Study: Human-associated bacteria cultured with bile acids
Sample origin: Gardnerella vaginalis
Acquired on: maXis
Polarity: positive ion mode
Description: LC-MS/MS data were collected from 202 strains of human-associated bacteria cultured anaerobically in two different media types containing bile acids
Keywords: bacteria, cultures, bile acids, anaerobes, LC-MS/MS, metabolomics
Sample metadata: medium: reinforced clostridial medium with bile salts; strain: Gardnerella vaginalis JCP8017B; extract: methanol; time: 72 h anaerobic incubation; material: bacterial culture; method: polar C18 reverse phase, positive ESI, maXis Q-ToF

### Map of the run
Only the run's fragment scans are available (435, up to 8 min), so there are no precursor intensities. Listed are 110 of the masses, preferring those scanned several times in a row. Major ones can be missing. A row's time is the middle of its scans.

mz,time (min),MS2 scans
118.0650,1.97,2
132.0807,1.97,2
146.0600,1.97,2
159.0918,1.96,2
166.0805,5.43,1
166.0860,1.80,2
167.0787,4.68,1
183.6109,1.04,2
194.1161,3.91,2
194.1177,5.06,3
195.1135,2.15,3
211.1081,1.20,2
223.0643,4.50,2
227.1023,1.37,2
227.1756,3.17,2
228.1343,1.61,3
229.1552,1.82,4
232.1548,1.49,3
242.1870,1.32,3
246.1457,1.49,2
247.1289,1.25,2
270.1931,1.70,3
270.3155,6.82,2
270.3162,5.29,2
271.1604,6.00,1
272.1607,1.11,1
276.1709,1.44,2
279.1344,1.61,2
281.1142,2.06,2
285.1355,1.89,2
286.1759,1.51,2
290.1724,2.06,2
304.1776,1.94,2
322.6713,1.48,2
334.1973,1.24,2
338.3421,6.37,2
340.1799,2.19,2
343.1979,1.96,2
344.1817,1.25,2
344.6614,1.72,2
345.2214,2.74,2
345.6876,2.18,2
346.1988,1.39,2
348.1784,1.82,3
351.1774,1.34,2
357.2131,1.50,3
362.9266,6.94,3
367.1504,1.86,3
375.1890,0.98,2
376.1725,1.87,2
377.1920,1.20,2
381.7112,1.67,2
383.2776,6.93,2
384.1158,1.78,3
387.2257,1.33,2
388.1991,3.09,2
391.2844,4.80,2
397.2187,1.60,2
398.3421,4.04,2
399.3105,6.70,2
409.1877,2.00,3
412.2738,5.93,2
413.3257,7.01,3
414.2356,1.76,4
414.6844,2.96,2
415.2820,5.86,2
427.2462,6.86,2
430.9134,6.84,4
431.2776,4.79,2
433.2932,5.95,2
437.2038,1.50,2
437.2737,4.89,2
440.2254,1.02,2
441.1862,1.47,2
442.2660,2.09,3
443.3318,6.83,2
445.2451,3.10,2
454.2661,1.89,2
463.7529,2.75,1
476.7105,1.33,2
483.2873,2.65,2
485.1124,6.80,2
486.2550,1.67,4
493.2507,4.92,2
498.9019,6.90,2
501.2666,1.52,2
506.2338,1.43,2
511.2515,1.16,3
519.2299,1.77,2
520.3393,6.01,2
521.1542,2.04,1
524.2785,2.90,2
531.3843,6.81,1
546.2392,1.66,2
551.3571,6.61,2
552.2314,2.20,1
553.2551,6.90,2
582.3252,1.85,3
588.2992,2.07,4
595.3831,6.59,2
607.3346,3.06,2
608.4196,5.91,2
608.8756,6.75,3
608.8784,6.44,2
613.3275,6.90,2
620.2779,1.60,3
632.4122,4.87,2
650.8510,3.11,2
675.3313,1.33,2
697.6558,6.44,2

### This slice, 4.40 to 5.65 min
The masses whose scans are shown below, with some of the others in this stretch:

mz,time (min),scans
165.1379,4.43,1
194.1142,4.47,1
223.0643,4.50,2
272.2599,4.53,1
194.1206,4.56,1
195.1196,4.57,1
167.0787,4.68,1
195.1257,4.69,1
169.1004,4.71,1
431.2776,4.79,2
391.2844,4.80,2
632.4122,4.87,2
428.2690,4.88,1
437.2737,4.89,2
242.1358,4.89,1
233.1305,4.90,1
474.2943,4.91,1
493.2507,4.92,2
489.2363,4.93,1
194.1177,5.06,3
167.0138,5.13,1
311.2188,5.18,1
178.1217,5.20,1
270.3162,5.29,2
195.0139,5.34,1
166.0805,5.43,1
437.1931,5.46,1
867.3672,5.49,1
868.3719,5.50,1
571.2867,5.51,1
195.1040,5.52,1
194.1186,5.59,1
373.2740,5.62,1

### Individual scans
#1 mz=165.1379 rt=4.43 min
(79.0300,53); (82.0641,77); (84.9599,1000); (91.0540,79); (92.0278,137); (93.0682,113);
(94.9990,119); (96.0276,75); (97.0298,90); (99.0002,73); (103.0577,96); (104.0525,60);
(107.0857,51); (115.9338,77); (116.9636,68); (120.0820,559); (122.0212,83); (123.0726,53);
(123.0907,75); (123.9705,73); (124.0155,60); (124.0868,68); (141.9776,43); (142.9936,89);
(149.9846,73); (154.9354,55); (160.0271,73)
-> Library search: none. No formula scored well. Fragments with one fitting formula: 107.0857 C8H11+, 91.0540 C7H7+.

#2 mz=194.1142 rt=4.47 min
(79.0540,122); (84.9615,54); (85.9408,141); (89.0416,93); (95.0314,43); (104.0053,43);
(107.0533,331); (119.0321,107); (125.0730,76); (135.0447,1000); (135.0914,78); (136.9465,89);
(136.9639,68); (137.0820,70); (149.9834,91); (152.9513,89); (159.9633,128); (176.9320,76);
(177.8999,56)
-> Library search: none. No formula scored well. Fragments with one fitting formula: 135.0914 C8H11N2+.

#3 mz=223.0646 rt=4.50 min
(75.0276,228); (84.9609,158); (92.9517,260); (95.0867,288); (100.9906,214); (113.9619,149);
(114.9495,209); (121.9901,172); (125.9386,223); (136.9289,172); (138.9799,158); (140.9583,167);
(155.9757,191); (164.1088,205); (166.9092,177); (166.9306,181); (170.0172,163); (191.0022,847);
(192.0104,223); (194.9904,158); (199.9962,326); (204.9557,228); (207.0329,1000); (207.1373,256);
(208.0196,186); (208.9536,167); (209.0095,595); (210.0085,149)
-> Likely formula C9H18S3 ([M+H]+, ion C9H19S3+). Much of the strong signal is not assigned to this ion.

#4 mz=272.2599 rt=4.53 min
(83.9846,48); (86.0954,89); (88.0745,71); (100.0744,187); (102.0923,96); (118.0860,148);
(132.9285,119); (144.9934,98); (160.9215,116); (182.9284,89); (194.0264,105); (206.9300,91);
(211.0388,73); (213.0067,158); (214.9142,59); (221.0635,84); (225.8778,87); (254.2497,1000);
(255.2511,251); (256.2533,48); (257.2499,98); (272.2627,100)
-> The ion is C16H34NO2+. A better scan would help confirm this.

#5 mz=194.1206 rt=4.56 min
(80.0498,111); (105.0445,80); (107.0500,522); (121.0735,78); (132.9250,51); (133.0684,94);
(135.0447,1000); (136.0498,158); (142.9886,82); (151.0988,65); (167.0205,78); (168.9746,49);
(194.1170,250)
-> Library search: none. No formula scored well.

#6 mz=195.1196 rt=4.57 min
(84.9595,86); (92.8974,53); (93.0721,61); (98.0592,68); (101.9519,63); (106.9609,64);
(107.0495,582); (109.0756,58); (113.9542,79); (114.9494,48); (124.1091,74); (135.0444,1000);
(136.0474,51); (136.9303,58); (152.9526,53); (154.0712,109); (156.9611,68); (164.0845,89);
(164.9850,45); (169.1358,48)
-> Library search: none. No formula scored well.

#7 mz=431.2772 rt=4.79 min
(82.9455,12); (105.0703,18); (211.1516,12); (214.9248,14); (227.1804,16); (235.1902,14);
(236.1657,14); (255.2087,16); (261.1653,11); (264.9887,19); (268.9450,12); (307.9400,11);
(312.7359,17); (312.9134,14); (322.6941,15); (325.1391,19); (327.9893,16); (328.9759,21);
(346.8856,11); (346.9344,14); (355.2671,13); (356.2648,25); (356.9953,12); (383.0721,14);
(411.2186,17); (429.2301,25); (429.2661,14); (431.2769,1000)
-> The ion is C24H40NaO5+. A better scan would help confirm this.

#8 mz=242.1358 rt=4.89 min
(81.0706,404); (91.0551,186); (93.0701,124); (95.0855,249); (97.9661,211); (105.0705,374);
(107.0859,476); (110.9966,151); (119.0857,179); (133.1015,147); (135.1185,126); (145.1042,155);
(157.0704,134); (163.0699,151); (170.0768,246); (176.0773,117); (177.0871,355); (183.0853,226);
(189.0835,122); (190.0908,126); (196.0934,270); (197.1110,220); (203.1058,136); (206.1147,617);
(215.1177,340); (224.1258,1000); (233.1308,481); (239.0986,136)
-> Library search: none. No formula scored well. Neutral losses: H2O to 224.1258, 2 H2O to 206.1147, C2H6O to 196.0934.

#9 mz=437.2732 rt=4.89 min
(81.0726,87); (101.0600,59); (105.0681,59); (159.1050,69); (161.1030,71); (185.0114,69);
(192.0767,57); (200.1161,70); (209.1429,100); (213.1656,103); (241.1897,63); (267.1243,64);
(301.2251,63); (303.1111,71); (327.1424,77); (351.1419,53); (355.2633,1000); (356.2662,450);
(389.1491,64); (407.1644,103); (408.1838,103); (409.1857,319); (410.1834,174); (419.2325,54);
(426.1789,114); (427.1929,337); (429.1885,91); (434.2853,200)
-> Tentative composition C25H41O4S+. A better scan would help confirm this. Much of the strong signal is not assigned to this ion.

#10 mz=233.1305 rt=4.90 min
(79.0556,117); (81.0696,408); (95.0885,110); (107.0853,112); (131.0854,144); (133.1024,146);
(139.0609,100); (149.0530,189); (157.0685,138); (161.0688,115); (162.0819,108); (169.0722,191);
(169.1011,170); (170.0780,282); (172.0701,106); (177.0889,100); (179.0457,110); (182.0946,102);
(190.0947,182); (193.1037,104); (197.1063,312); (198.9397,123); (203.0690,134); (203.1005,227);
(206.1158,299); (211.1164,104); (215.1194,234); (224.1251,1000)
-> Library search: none. No formula scored well. Neutral losses: H2O to 215.1194. Fragments with one fitting formula: 169.1011 C13H13+, 131.0854 C10H11+, 107.0853 C8H11+, 81.0696 C6H9+.

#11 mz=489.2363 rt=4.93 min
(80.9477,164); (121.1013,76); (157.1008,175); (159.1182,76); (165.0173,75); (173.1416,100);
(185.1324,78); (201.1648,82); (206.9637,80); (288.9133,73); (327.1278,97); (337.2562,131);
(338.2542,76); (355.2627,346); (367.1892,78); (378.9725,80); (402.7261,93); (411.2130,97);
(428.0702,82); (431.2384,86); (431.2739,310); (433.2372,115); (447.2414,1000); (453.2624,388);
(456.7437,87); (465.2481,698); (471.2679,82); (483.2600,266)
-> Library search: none. No formula scored well. Fragments with one fitting formula: 157.1008 C12H13+, 121.1013 C9H13+.

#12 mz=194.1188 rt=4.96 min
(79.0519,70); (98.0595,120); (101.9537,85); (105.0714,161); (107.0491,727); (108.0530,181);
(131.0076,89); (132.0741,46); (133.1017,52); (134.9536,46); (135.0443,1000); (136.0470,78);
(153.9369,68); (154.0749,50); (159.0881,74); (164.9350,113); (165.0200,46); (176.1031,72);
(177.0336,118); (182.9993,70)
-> Likely formula C11H15NO2 ([M+H]+, ion C11H16NO2+). A better scan would help confirm this. Estimated probability 0.76.
Assigned peaks:
  98.0595 C5H8NO+ loss of C6H8O
  107.0491 C7H7O+ loss of C4H9NO
  133.1017 C10H13+ loss of CH3NO2
  135.0443 C8H7O2+ loss of C3H9N

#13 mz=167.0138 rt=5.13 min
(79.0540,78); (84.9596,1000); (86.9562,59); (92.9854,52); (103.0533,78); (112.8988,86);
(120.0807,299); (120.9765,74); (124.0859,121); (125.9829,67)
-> Likely inorganic or metal-containing ion. A better scan would help confirm this. Estimated probability 0.70.

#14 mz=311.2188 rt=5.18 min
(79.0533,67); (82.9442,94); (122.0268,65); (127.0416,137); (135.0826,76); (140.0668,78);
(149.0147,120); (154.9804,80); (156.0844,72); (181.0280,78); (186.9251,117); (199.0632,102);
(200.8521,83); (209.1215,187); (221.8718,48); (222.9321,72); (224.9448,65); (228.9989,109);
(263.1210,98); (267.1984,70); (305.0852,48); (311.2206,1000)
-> Tentative composition C16H32NaO4+. This ion alone may not settle the call.

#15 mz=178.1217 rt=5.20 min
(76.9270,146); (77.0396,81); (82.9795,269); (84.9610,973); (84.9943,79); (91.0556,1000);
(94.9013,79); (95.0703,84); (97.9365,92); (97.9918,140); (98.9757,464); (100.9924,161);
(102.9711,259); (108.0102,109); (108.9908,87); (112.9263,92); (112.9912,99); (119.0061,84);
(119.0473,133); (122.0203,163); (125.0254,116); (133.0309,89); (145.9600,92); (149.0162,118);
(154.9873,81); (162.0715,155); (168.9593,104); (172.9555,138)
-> Tentative composition C11H16NO+. A better scan would help confirm this. Much of the strong signal is not assigned to this ion.

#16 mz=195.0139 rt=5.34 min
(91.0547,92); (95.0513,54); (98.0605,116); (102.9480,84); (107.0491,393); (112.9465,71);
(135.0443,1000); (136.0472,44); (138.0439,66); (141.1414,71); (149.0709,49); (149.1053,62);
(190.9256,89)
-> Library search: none. No formula scored well.

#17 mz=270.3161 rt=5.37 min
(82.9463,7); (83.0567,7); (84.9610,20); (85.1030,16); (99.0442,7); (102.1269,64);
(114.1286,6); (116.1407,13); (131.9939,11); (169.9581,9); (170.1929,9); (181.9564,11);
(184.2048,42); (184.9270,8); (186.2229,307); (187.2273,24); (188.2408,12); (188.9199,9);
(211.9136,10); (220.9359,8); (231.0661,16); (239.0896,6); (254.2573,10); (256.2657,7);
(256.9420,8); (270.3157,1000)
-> The ion is C18H40N+. A better scan would help confirm this. Estimated probability 0.97.
Assigned peaks:
  102.1269 C6H16N+
  186.2229 C12H28N+ loss of C6H12
  270.3157 precursor

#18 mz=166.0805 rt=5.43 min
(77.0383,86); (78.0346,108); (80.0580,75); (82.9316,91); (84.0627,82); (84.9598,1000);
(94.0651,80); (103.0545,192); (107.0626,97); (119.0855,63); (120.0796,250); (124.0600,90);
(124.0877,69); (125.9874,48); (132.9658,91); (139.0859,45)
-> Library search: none. No formula scored well. Fragments with one fitting formula: 119.0855 C9H11+.

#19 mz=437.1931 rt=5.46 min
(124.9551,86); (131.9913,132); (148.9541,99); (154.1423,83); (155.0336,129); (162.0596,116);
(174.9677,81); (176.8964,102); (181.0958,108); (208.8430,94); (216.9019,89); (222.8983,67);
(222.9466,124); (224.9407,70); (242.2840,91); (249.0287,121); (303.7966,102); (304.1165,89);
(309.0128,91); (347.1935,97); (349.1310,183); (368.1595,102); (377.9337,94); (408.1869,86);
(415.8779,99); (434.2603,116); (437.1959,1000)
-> Tentative composition C24H30NaO6+. A better scan would help confirm this.

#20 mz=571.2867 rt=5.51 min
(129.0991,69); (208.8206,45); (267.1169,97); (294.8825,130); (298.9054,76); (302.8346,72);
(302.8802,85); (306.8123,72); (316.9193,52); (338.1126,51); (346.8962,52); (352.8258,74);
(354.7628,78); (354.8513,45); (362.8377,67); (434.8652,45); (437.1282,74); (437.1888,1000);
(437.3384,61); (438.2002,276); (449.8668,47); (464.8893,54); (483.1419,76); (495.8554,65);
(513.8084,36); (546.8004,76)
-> Tentative composition C32H43O9+. A better scan would help confirm this. Much of the strong signal is not assigned to this ion.

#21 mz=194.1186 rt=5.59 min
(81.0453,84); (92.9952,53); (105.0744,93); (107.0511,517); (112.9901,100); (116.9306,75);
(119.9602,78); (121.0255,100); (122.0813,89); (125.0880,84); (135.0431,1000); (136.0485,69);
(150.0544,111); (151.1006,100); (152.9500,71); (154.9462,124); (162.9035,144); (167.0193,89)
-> The ion is C11H16NO2+. A better scan would help confirm this.

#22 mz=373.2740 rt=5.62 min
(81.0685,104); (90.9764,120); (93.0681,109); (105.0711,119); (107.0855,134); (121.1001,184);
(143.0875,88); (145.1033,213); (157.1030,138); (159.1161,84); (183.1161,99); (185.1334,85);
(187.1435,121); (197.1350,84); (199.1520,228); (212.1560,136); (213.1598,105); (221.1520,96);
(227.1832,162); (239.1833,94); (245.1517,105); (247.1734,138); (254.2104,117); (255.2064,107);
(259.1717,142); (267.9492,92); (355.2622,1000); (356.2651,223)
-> The ion is C24H37O3+.

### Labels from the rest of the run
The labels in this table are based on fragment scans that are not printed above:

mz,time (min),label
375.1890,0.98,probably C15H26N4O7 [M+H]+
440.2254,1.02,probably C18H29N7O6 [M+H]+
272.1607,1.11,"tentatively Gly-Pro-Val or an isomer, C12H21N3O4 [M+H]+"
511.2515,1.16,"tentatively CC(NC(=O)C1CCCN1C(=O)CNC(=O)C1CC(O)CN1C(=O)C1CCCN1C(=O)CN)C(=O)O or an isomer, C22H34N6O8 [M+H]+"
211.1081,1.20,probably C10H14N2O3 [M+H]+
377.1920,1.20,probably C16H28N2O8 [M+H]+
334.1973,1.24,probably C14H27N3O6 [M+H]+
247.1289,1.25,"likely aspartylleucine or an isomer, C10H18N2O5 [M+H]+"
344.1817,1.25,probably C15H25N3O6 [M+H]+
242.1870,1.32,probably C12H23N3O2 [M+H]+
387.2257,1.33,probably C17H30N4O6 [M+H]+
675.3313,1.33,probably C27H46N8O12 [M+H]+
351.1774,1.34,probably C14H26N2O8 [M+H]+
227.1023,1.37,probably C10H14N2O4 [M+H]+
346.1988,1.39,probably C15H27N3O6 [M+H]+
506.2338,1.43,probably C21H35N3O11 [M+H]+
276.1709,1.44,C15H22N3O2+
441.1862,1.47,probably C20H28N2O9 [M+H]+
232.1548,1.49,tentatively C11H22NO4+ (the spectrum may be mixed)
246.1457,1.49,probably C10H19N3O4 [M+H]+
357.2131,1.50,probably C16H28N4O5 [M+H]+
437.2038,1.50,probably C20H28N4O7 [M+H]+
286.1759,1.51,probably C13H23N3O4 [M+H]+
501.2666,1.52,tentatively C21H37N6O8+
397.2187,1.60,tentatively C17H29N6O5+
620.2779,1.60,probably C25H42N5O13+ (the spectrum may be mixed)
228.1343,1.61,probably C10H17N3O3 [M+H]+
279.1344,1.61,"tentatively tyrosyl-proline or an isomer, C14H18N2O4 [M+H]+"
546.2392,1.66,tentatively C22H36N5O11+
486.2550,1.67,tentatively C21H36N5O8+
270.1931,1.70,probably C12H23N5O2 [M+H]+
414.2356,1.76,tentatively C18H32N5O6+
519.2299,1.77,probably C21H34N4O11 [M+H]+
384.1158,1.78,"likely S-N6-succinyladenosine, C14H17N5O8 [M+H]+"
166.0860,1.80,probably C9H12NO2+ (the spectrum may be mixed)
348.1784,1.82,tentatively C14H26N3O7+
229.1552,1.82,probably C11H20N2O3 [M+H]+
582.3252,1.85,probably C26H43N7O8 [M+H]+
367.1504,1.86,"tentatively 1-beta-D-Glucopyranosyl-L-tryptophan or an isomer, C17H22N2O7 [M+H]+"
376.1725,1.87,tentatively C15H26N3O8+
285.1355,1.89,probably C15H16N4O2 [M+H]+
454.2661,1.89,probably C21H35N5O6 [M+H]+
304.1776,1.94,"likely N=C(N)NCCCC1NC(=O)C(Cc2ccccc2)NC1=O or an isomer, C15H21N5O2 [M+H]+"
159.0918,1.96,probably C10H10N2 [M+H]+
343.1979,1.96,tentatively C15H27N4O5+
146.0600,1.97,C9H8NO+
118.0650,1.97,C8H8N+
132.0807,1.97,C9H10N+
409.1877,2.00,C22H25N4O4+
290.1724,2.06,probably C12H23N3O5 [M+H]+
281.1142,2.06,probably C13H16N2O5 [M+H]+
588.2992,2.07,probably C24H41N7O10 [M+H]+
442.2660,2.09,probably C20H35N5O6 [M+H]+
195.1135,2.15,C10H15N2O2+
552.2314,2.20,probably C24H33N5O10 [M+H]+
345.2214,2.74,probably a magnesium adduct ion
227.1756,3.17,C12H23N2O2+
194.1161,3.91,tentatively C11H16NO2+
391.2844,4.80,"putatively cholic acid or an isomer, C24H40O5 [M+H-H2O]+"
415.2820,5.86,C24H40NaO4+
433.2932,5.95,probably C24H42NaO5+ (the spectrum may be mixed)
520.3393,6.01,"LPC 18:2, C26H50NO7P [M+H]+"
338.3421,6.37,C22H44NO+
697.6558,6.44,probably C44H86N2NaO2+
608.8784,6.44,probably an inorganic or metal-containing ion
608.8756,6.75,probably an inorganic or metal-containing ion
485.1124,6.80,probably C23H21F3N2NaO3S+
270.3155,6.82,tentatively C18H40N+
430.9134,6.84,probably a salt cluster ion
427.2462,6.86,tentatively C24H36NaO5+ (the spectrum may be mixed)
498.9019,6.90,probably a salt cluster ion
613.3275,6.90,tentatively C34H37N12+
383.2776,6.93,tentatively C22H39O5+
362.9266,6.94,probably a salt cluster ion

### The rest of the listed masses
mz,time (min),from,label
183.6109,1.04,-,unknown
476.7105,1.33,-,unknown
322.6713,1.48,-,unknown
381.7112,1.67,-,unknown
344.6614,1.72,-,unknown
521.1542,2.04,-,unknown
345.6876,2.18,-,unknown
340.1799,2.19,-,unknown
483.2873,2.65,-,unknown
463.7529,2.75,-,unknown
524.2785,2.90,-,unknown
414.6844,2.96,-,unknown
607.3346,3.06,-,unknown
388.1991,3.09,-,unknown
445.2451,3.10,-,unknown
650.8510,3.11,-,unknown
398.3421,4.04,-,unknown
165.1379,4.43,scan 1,unknown
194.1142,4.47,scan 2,unknown
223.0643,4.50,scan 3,probably C9H18S3 [M+H]+ (the spectrum may be mixed)
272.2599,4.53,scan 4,probably C16H34NO2+
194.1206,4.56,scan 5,unknown
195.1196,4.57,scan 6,unknown
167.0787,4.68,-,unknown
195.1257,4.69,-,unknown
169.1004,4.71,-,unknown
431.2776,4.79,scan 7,probably C24H40NaO5+
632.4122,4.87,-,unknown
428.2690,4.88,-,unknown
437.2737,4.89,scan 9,tentatively C25H41O4S+ (the spectrum may be mixed)
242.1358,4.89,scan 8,unknown
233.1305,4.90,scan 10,unknown
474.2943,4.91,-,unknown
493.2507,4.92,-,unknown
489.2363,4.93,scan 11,unknown
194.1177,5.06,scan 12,probably C11H15NO2 [M+H]+
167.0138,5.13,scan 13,probably an inorganic or metal-containing ion
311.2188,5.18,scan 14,tentatively C16H32NaO4+
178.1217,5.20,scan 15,tentatively C11H16NO+ (the spectrum may be mixed)
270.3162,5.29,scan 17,probably C18H40N+
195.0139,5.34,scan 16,unknown
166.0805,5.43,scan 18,unknown
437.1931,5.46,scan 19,tentatively C24H30NaO6+
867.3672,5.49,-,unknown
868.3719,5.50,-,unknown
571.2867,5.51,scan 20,tentatively C32H43O9+ (the spectrum may be mixed)
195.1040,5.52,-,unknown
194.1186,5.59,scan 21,probably C11H16NO2+
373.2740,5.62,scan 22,probably C24H37O3+
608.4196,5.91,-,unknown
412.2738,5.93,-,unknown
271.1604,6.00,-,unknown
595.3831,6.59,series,"probably a PEG-type polymer or detergent, one of a series with steps of C2H4O"
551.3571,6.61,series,"probably a PEG-type polymer or detergent, one of a series with steps of C2H4O"
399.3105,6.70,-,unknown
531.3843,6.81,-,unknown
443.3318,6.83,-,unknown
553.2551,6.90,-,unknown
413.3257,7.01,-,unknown